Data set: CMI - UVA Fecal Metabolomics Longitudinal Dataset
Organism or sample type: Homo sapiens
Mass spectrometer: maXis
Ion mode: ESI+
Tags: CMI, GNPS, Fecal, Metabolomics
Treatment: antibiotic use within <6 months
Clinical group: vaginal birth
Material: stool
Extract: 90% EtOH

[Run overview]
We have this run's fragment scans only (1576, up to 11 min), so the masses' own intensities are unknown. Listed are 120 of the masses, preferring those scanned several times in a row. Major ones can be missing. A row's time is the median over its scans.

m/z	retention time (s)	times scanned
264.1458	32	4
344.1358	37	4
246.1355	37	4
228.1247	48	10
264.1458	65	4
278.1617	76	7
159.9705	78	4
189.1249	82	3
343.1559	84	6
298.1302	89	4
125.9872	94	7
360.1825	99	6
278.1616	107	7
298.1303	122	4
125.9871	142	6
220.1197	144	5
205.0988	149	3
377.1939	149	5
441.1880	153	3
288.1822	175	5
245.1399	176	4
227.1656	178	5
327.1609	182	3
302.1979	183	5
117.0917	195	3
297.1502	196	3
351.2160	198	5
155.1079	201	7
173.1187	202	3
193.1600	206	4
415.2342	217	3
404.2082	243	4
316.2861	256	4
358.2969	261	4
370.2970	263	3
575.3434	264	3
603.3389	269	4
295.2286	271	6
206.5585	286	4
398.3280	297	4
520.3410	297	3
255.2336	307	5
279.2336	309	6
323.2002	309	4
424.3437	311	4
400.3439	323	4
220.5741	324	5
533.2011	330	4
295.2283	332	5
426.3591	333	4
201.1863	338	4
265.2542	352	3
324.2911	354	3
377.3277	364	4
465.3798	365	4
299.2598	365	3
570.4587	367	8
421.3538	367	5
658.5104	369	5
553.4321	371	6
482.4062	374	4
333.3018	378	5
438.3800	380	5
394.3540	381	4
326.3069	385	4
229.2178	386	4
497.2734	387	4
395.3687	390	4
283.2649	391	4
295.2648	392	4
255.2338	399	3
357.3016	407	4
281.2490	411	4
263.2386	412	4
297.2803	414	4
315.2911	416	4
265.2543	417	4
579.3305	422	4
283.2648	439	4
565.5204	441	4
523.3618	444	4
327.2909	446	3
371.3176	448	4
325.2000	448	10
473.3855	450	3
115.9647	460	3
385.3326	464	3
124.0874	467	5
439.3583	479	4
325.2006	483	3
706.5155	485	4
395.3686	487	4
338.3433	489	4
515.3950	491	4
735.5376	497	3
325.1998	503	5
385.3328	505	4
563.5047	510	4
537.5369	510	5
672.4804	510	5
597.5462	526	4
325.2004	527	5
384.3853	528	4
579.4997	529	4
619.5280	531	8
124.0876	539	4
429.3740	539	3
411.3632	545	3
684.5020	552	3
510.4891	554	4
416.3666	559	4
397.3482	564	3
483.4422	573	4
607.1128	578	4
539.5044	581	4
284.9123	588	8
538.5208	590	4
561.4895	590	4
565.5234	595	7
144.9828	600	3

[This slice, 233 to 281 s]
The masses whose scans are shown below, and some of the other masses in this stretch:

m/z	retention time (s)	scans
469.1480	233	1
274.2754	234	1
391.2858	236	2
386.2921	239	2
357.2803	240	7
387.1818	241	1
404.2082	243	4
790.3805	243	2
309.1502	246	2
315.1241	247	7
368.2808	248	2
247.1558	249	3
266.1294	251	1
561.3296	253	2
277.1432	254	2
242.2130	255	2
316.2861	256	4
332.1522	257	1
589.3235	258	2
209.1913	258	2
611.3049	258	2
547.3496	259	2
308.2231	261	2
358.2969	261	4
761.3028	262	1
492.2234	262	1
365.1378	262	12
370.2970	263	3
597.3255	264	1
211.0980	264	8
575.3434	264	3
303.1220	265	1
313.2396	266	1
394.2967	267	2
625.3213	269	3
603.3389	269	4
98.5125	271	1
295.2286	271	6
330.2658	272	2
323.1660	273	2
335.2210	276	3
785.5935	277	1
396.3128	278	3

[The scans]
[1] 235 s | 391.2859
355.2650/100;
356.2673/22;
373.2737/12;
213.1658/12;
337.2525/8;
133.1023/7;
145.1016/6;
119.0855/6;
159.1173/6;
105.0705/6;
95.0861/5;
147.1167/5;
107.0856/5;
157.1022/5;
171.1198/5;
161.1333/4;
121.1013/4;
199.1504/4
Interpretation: Composition C24H39O4+; not identified further. Class: Steroids and steroid derivatives.
Peak formulas, by exact mass: 95.0861 C7H11+; 105.0705 C8H9+; 107.0856 C8H11+; 119.0855 C9H11+; 121.1013 C9H13+; 133.1023 C10H13+; 145.1016 C11H13+; 147.1167 C11H15+; 157.1022 C12H13+; 159.1173 C12H15+; 161.1333 C12H17+; 213.1658 C16H21+ (loss of C8H18O4); 355.2650 C24H35O2+ (loss of 2 H2O)

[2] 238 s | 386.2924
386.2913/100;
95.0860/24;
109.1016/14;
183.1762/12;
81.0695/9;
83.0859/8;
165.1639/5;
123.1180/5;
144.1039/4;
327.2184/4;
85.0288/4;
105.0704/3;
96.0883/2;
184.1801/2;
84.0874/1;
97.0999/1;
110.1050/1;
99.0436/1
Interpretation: Composition C21H40NO5+; not identified further.
Peak formulas, by exact mass: 81.0695 C6H9+; 83.0859 C6H11+; 85.0288 C4H5O2+; 95.0860 C7H11+; 105.0704 C8H9+; 109.1016 C8H13+; 123.1180 C9H15+; 165.1639 C12H21+; 183.1762 C12H23O+; 327.2184 C18H31O5+ (loss of C3H9N); 386.2913 C21H40NO5+ (precursor)

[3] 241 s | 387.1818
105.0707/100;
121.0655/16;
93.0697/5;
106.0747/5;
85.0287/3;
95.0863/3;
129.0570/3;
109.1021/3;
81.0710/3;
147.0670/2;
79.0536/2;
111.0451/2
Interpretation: Tentatively Cc1ccc(C2OC3COC(c4ccc(C)cc4)OC3C(C(O)CO)O2)cc1 (C22H26O6, [M+H]+).
Candidates for C22H26O6 [M+H]+, with the chance of each: 0.50 Cc1ccc(C2OC3COC(c4ccc(C)cc4)OC3C(C(O)CO)O2)cc1; 0.05 Cc1ccc(C2OCC(C3OC(c4ccc(C)cc4)OC3C(O)CO)O2)cc1; 0.04 Cc1ccc(C2OCC(C(O)C(O)C3COC(c4ccc(C)cc4)O3)O2)cc1; 0.41 something else
Peak formulas, by exact mass: 93.0697 C7H9+; 105.0707 C8H9+; 121.0655 C8H9O+

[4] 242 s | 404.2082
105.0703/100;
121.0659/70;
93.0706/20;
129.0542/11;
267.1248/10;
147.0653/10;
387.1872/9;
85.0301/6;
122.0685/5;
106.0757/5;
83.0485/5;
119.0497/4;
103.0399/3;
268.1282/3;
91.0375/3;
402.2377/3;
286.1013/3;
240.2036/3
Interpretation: Appears at about the same time as scan 3, and together they fit one molecule, C22H26O6, as [M+H]+ there and [M+NH4]+ here. That would make the ion C22H30NO6+.
Candidates for C22H26O6 [M+NH4]+, with the chance of each: 0.47 Cc1ccc(C2OC3COC(c4ccc(C)cc4)OC3C(C(O)CO)O2)cc1; 0.09 Cc1ccc(C2OCC(C(O)C(O)C3COC(c4ccc(C)cc4)O3)O2)cc1; 0.04 Cc1ccccc1C1OC2COC(c3ccccc3C)OC2C(C(O)CO)O1; 0.03 Cc1ccc(C2OCC(C3OC(c4ccc(C)cc4)OC3C(O)CO)O2)cc1; 0.37 something else
Peak formulas, by exact mass: 93.0706 C7H9+; 105.0703 C8H9+; 121.0659 C8H9O+; 147.0653 C6H11O4+; 267.1248 C14H19O5+ (loss of C8H11NO)

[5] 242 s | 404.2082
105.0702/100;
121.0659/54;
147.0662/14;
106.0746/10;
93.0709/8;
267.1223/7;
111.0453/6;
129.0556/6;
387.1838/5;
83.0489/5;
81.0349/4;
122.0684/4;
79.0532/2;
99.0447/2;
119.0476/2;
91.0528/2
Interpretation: Comes out with scan 3, and together they fit one molecule, C22H26O6, as [M+H]+ there and [M+NH4]+ here. So this ion is probably C22H30NO6+.
Candidates for C22H26O6 [M+NH4]+, with the chance of each: 0.47 Cc1ccc(C2OC3COC(c4ccc(C)cc4)OC3C(C(O)CO)O2)cc1; 0.09 Cc1ccc(C2OCC(C(O)C(O)C3COC(c4ccc(C)cc4)O3)O2)cc1; 0.04 Cc1ccccc1C1OC2COC(c3ccccc3C)OC2C(C(O)CO)O1; 0.03 Cc1ccc(C2OCC(C3OC(c4ccc(C)cc4)OC3C(O)CO)O2)cc1; 0.37 something else
Peak formulas, by exact mass: 81.0349 C5H5O+; 83.0489 C5H7O+; 93.0709 C7H9+; 105.0702 C8H9+; 111.0453 C6H7O2+; 121.0659 C8H9O+; 129.0556 C6H9O3+; 147.0662 C6H11O4+; 387.1838 C22H27O6+ (loss of NH3)

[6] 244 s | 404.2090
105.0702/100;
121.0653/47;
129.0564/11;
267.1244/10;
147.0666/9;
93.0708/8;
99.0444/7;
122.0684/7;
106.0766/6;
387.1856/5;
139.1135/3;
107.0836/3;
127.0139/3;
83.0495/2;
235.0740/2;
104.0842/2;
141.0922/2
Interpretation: Elutes with scan 3, and the two masses fit one molecule, C22H26O6, as [M+H]+ there and [M+NH4]+ here. So this ion is probably C22H30NO6+.
Candidates for C22H26O6 [M+NH4]+, with the chance of each: 0.47 Cc1ccc(C2OC3COC(c4ccc(C)cc4)OC3C(C(O)CO)O2)cc1; 0.09 Cc1ccc(C2OCC(C(O)C(O)C3COC(c4ccc(C)cc4)O3)O2)cc1; 0.04 Cc1ccccc1C1OC2COC(c3ccccc3C)OC2C(C(O)CO)O1; 0.03 Cc1ccc(C2OCC(C3OC(c4ccc(C)cc4)OC3C(O)CO)O2)cc1; 0.37 something else
Peak formulas, by exact mass: 93.0708 C7H9+; 99.0444 C5H7O2+; 105.0702 C8H9+; 121.0653 C8H9O+; 147.0666 C6H11O4+; 267.1244 C14H19O5+ (loss of C8H11NO)

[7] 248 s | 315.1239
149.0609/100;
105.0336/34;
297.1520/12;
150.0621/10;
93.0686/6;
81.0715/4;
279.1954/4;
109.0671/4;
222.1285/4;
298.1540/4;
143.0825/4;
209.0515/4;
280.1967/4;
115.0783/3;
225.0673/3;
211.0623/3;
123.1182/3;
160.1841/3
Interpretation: [M+H]+ of C18H18O5; a weak lead is Diethylene glycol dibenzoate, O=C(OCCOCCOC(=O)c1ccccc1)c1ccccc1 or something close to it.
Candidates for C18H18O5 [M+H]+, with the chance of each: 0.46 Diethylene glycol dibenzoate, O=C(OCCOCCOC(=O)c1ccccc1)c1ccccc1; 0.54 something else
Peak formulas, by exact mass: 105.0336 C7H5O+; 149.0609 C9H9O2+ (loss of C9H10O3)

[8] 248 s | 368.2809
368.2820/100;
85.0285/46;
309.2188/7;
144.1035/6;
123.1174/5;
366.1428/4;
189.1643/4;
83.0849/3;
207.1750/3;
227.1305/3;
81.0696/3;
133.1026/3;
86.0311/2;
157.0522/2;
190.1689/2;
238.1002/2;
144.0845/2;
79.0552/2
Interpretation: Composition C21H38NO4+; not identified further. A better scan would help confirm this.
Peak formulas, by exact mass: 79.0552 C6H7+; 81.0696 C6H9+; 85.0285 C4H5O2+; 123.1174 C9H15+; 133.1026 C10H13+; 144.1035 C7H14NO2+; 189.1643 C14H21+ (loss of C7H17NO4); 207.1750 C14H23O+ (loss of C7H15NO3); 368.2820 C21H38NO4+ (precursor)

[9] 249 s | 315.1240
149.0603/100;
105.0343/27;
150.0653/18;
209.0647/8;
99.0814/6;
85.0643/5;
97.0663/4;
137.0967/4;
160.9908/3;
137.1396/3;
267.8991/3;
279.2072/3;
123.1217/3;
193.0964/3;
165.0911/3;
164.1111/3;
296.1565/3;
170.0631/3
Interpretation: Likely formula C18H18O5 ([M+H]+, ion C18H19O5+). A better scan would help confirm this.
Candidates for C18H18O5 [M+H]+, with the chance of each: 0.39 Diethylene glycol dibenzoate, O=C(OCCOCCOC(=O)c1ccccc1)c1ccccc1; 0.61 something else
Peak formulas, by exact mass: 85.0643 C5H9O+; 97.0663 C6H9O+; 99.0814 C6H11O+; 105.0343 C7H5O+; 149.0603 C9H9O2+ (loss of C9H10O3)

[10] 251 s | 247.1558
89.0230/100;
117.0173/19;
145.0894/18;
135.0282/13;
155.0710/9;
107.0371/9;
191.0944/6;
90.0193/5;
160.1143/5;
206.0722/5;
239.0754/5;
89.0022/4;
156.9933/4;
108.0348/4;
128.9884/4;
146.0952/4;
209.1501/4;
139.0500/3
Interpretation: Likely formula C12H22O5 ([M+H]+, ion C12H23O5+). A better scan would help confirm this.
Candidates for C12H22O5 [M+H]+, with the chance of each: 0.21 butyl 2-(2-butoxy-2-oxoethoxy)acetate, CCCCOC(=O)COCC(=O)OCCCC; 0.08 dibutyl (s)-malate, CCCCOC(=O)CC(O)C(=O)OCCCC; 0.71 something else
Peak formulas, by exact mass: 89.0230 C3H5O3+ (loss of C9H18O2)

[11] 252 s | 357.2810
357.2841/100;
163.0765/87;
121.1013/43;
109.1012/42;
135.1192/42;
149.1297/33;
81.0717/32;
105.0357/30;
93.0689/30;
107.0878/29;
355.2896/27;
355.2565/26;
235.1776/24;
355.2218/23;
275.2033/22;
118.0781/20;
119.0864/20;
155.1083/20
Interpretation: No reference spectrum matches. Formula: undetermined. By mass alone: 149.1297 C6H17N2O2+, 121.1013 C9H13+, 119.0864 C9H11+, 109.1012 C8H13+.

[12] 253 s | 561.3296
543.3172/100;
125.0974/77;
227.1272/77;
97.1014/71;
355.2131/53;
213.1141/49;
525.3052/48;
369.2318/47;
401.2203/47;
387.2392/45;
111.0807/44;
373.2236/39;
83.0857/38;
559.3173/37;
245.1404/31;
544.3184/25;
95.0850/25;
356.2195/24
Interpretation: Tentative composition C28H49O11+.
Peak formulas, by exact mass: 83.0857 C6H11+; 97.1014 C7H13+; 111.0807 C7H11O+; 125.0974 C8H13O+; 213.1141 C11H17O4+; 245.1404 C12H21O5+; 355.2131 C19H31O6+; 373.2236 C19H33O7+ (loss of C9H16O4); 387.2392 C20H35O7+ (loss of C8H14O4); 401.2203 C20H33O8+ (loss of C8H16O3); 543.3172 C28H47O10+ (loss of H2O)

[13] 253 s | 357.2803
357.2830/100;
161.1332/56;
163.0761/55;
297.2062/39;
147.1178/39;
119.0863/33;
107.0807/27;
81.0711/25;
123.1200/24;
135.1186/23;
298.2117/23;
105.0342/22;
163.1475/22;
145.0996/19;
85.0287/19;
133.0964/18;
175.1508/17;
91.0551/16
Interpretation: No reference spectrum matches. Formula: undetermined. By mass alone: 161.1332 C12H17+, 147.1178 C11H15+, 119.0863 C9H11+, 91.0551 C7H7+, 85.0287 C4H5O2+.

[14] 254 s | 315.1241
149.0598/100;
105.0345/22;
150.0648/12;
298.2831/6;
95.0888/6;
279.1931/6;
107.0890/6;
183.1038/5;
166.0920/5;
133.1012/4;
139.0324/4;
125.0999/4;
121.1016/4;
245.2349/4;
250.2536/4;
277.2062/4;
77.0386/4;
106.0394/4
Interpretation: Likely formula C18H18O5 ([M+H]+, ion C18H19O5+).
Candidates for C18H18O5 [M+H]+, with the chance of each: 0.44 Diethylene glycol dibenzoate, O=C(OCCOCCOC(=O)c1ccccc1)c1ccccc1; 0.56 something else
Peak formulas, by exact mass: 105.0345 C7H5O+; 121.1016 C9H13+ (loss of C9H6O5); 133.1012 C10H13+ (loss of C8H6O5); 149.0598 C9H9O2+ (loss of C9H10O3)

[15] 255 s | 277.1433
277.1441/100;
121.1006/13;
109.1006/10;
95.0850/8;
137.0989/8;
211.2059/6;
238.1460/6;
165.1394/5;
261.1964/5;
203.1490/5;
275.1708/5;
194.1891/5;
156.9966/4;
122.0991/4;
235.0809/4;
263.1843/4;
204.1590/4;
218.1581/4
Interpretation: Tentative composition C14H22NaO4+. Another ion of the same compound would help confirm this.

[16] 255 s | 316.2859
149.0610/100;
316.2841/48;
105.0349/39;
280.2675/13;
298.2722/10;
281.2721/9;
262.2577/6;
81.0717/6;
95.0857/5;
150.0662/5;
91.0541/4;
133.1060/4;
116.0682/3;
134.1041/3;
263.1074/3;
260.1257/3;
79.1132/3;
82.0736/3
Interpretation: Composition C18H38NO3+; not identified further. A better scan would help confirm this.

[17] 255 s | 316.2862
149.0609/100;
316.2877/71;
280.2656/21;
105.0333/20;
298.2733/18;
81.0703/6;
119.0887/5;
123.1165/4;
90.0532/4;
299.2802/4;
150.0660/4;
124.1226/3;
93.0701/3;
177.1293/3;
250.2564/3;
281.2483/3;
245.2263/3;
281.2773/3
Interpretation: Likely formula C18H37NO3 ([M+H]+, ion C18H38NO3+).

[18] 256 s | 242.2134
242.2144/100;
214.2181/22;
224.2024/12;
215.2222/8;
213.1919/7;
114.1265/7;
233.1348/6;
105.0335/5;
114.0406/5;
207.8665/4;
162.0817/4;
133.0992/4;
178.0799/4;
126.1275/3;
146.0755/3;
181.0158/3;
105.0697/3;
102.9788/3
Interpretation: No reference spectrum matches. Formula: undetermined. Mass differences fit H2O to 224.2024, CO to 214.2181.

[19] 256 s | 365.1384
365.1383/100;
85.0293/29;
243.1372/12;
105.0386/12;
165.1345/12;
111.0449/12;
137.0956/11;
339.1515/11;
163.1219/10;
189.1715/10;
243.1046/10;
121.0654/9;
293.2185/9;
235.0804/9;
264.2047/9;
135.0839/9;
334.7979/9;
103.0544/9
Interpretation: Tentative composition C20H22NaO5+. A better scan would help confirm this.

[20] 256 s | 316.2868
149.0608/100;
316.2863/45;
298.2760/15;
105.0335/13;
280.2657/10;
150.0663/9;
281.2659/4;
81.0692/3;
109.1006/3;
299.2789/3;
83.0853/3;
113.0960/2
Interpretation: Likely formula C18H37NO3 ([M+H]+, ion C18H38NO3+).

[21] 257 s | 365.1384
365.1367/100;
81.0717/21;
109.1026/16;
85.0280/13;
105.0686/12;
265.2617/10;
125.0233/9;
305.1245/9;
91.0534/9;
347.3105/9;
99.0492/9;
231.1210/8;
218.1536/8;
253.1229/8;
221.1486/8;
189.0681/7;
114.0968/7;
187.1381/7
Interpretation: Tentative composition C20H22NaO5+. A better scan would help confirm this.

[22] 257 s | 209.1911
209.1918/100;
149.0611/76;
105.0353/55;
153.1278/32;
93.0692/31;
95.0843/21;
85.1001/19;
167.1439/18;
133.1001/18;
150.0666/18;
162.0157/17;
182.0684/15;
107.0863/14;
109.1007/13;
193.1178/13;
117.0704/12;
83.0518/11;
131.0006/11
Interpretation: Tentative composition C14H25O+. Some main peaks are unassigned, so the spectrum may be mixed.

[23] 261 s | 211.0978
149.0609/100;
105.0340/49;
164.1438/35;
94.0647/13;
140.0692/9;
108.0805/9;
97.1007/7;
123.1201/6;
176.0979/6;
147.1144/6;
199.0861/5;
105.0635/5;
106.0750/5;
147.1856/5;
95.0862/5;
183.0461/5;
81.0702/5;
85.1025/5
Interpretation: Composition C11H15O4+; not identified further.
Candidates for C11H14O4 [M+H]+, with the chance of each: 0.19 2-(2-Hydroxyethoxy)ethyl benzoate, O=C(OCCOCCO)c1ccccc1; 0.81 something else
Peak formulas, by exact mass: 81.0702 C6H9+ (loss of C5H6O4); 95.0862 C7H11+ (loss of C4H4O4); 105.0340 C7H5O+ (loss of C4H10O3); 149.0609 C9H9O2+ (loss of C2H6O2)

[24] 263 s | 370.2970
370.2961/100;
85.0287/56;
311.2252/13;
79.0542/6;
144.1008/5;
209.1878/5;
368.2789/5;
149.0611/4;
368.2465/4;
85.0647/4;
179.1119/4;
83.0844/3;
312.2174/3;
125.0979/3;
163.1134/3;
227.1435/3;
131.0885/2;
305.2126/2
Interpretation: Composition C21H40NO4+; not identified further.
Peak formulas, by exact mass: 79.0542 C6H7+; 85.0287 C4H5O2+; 85.0647 C5H9O+; 149.0611 C9H9O2+; 163.1134 C11H15O+; 312.2174 C17H30NO4+ (loss of C4H10); 370.2961 C21H40NO4+ (precursor)

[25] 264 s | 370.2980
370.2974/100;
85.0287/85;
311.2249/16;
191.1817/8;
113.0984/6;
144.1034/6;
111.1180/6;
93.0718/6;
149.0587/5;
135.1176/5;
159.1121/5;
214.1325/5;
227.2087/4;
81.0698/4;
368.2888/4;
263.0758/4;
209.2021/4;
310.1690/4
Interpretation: Level 3: CAR 14:1 | C21H39NO4 | [M+H]+.
Peak formulas, by exact mass: 81.0698 C6H9+; 85.0287 C4H5O2+; 111.1180 C8H15+; 135.1176 C10H15+; 144.1034 C7H14NO2+; 311.2249 C18H31O4+ (loss of C3H9N); 370.2974 C21H40NO4+ (precursor)

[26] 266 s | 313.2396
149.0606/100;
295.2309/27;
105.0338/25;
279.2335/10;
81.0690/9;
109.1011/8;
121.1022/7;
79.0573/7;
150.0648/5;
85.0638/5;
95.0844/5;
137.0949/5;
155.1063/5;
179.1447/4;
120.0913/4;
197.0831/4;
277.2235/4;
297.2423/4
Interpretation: Likely formula C18H32O4 ([M+H]+, ion C18H33O4+).
Peak formulas, by exact mass: 105.0338 C7H5O+; 109.1011 C8H13+; 121.1022 C9H13+ (loss of C9H20O4); 149.0606 C9H9O2+; 179.1447 C12H19O+ (loss of C6H14O3)

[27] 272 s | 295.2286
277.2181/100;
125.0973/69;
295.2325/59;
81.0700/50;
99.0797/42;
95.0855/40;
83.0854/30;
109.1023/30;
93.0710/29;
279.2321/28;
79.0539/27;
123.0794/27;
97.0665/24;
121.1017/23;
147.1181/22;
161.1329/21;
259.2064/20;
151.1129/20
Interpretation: Level 3: C18H30O3 | [M+H]+ | FA 18:3;O or isomer.
Peak formulas, by exact mass: 79.0539 C6H7+; 81.0700 C6H9+; 83.0854 C6H11+; 93.0710 C7H9+; 95.0855 C7H11+; 109.1023 C8H13+ (loss of C10H18O3); 121.1017 C9H13+ (loss of C9H18O3); 125.0973 C8H13O+ (loss of C10H18O2); 147.1181 C11H15+ (loss of C7H16O3); 151.1129 C10H15O+ (loss of C8H16O2); 161.1329 C12H17+ (loss of C6H14O3); 259.2064 C18H27O+ (loss of 2 H2O); 277.2181 C18H29O2+ (loss of H2O)

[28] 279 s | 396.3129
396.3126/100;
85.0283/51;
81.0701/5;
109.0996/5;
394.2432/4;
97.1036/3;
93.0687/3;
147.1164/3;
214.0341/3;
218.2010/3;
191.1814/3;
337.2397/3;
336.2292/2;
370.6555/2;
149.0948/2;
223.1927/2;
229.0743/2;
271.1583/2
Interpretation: Composition C23H42NO4+; not identified further. Class: Fatty Acyls.
Peak formulas, by exact mass: 81.0701 C6H9+; 85.0283 C4H5O2+; 191.1814 C14H23+; 337.2397 C20H33O4+ (loss of C3H9N); 396.3126 C23H42NO4+ (precursor)

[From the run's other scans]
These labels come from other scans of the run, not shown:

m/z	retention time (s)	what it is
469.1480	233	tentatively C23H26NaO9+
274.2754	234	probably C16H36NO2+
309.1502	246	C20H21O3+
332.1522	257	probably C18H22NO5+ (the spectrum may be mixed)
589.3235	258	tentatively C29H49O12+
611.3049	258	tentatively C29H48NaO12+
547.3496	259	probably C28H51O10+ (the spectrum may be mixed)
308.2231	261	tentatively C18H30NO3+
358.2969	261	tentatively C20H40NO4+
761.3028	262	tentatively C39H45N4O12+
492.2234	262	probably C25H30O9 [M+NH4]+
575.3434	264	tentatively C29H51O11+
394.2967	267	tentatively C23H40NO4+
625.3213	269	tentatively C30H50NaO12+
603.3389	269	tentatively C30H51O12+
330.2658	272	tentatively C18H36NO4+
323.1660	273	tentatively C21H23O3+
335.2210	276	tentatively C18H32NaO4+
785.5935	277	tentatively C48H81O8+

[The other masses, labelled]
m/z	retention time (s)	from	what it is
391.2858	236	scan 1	C24H39O4+
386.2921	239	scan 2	C21H40NO5+
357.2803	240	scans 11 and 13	not assigned
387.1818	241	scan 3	tentatively Cc1ccc(C2OC3COC(c4ccc(C)cc4)OC3C(C(O)CO)O2)cc1, C22H26O6 [M+H]+
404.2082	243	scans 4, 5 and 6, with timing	probably [M+NH4]+ of the molecule that gives 387.1818 (C22H26O6)
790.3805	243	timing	probably [2M+NH4]+ of the molecule that gives 387.1818 (C22H26O6)
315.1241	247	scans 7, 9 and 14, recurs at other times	tentatively Diethylene glycol dibenzoate or an isomer, C18H18O5 [M+H]+, usually a lab contaminant (perhaps background, or a peak's tail)
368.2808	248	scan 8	probably C21H38NO4+
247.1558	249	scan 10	probably C12H22O5 [M+H]+
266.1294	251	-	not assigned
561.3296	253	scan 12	tentatively C28H49O11+
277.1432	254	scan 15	tentatively C14H22NaO4+
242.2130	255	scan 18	not assigned
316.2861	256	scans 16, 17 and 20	probably C18H37NO3 [M+H]+
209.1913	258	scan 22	tentatively C14H25O+ (the spectrum may be mixed)
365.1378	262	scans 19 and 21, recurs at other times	tentatively C20H22NaO5+ (perhaps background, or a peak's tail)
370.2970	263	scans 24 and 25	CAR 14:1, C21H39NO4 [M+H]+
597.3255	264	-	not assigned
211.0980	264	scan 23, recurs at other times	C11H15O4+ (perhaps background, or a peak's tail)
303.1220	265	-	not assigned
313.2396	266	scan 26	probably C18H32O4 [M+H]+
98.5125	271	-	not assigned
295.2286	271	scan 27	tentatively FA 18:3;O or an isomer, C18H30O3 [M+H]+
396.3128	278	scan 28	C23H42NO4+

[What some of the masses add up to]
- At 241 s, 3 masses probably come from one molecule, tentatively Cc1ccc(C2OC3COC(c4ccc(C)cc4)OC3C(C(O)CO)O2)cc1 (C22H26O6): 387.1818 [M+H]+, 404.2082 [M+NH4]+ and 790.3805 [2M+NH4]+.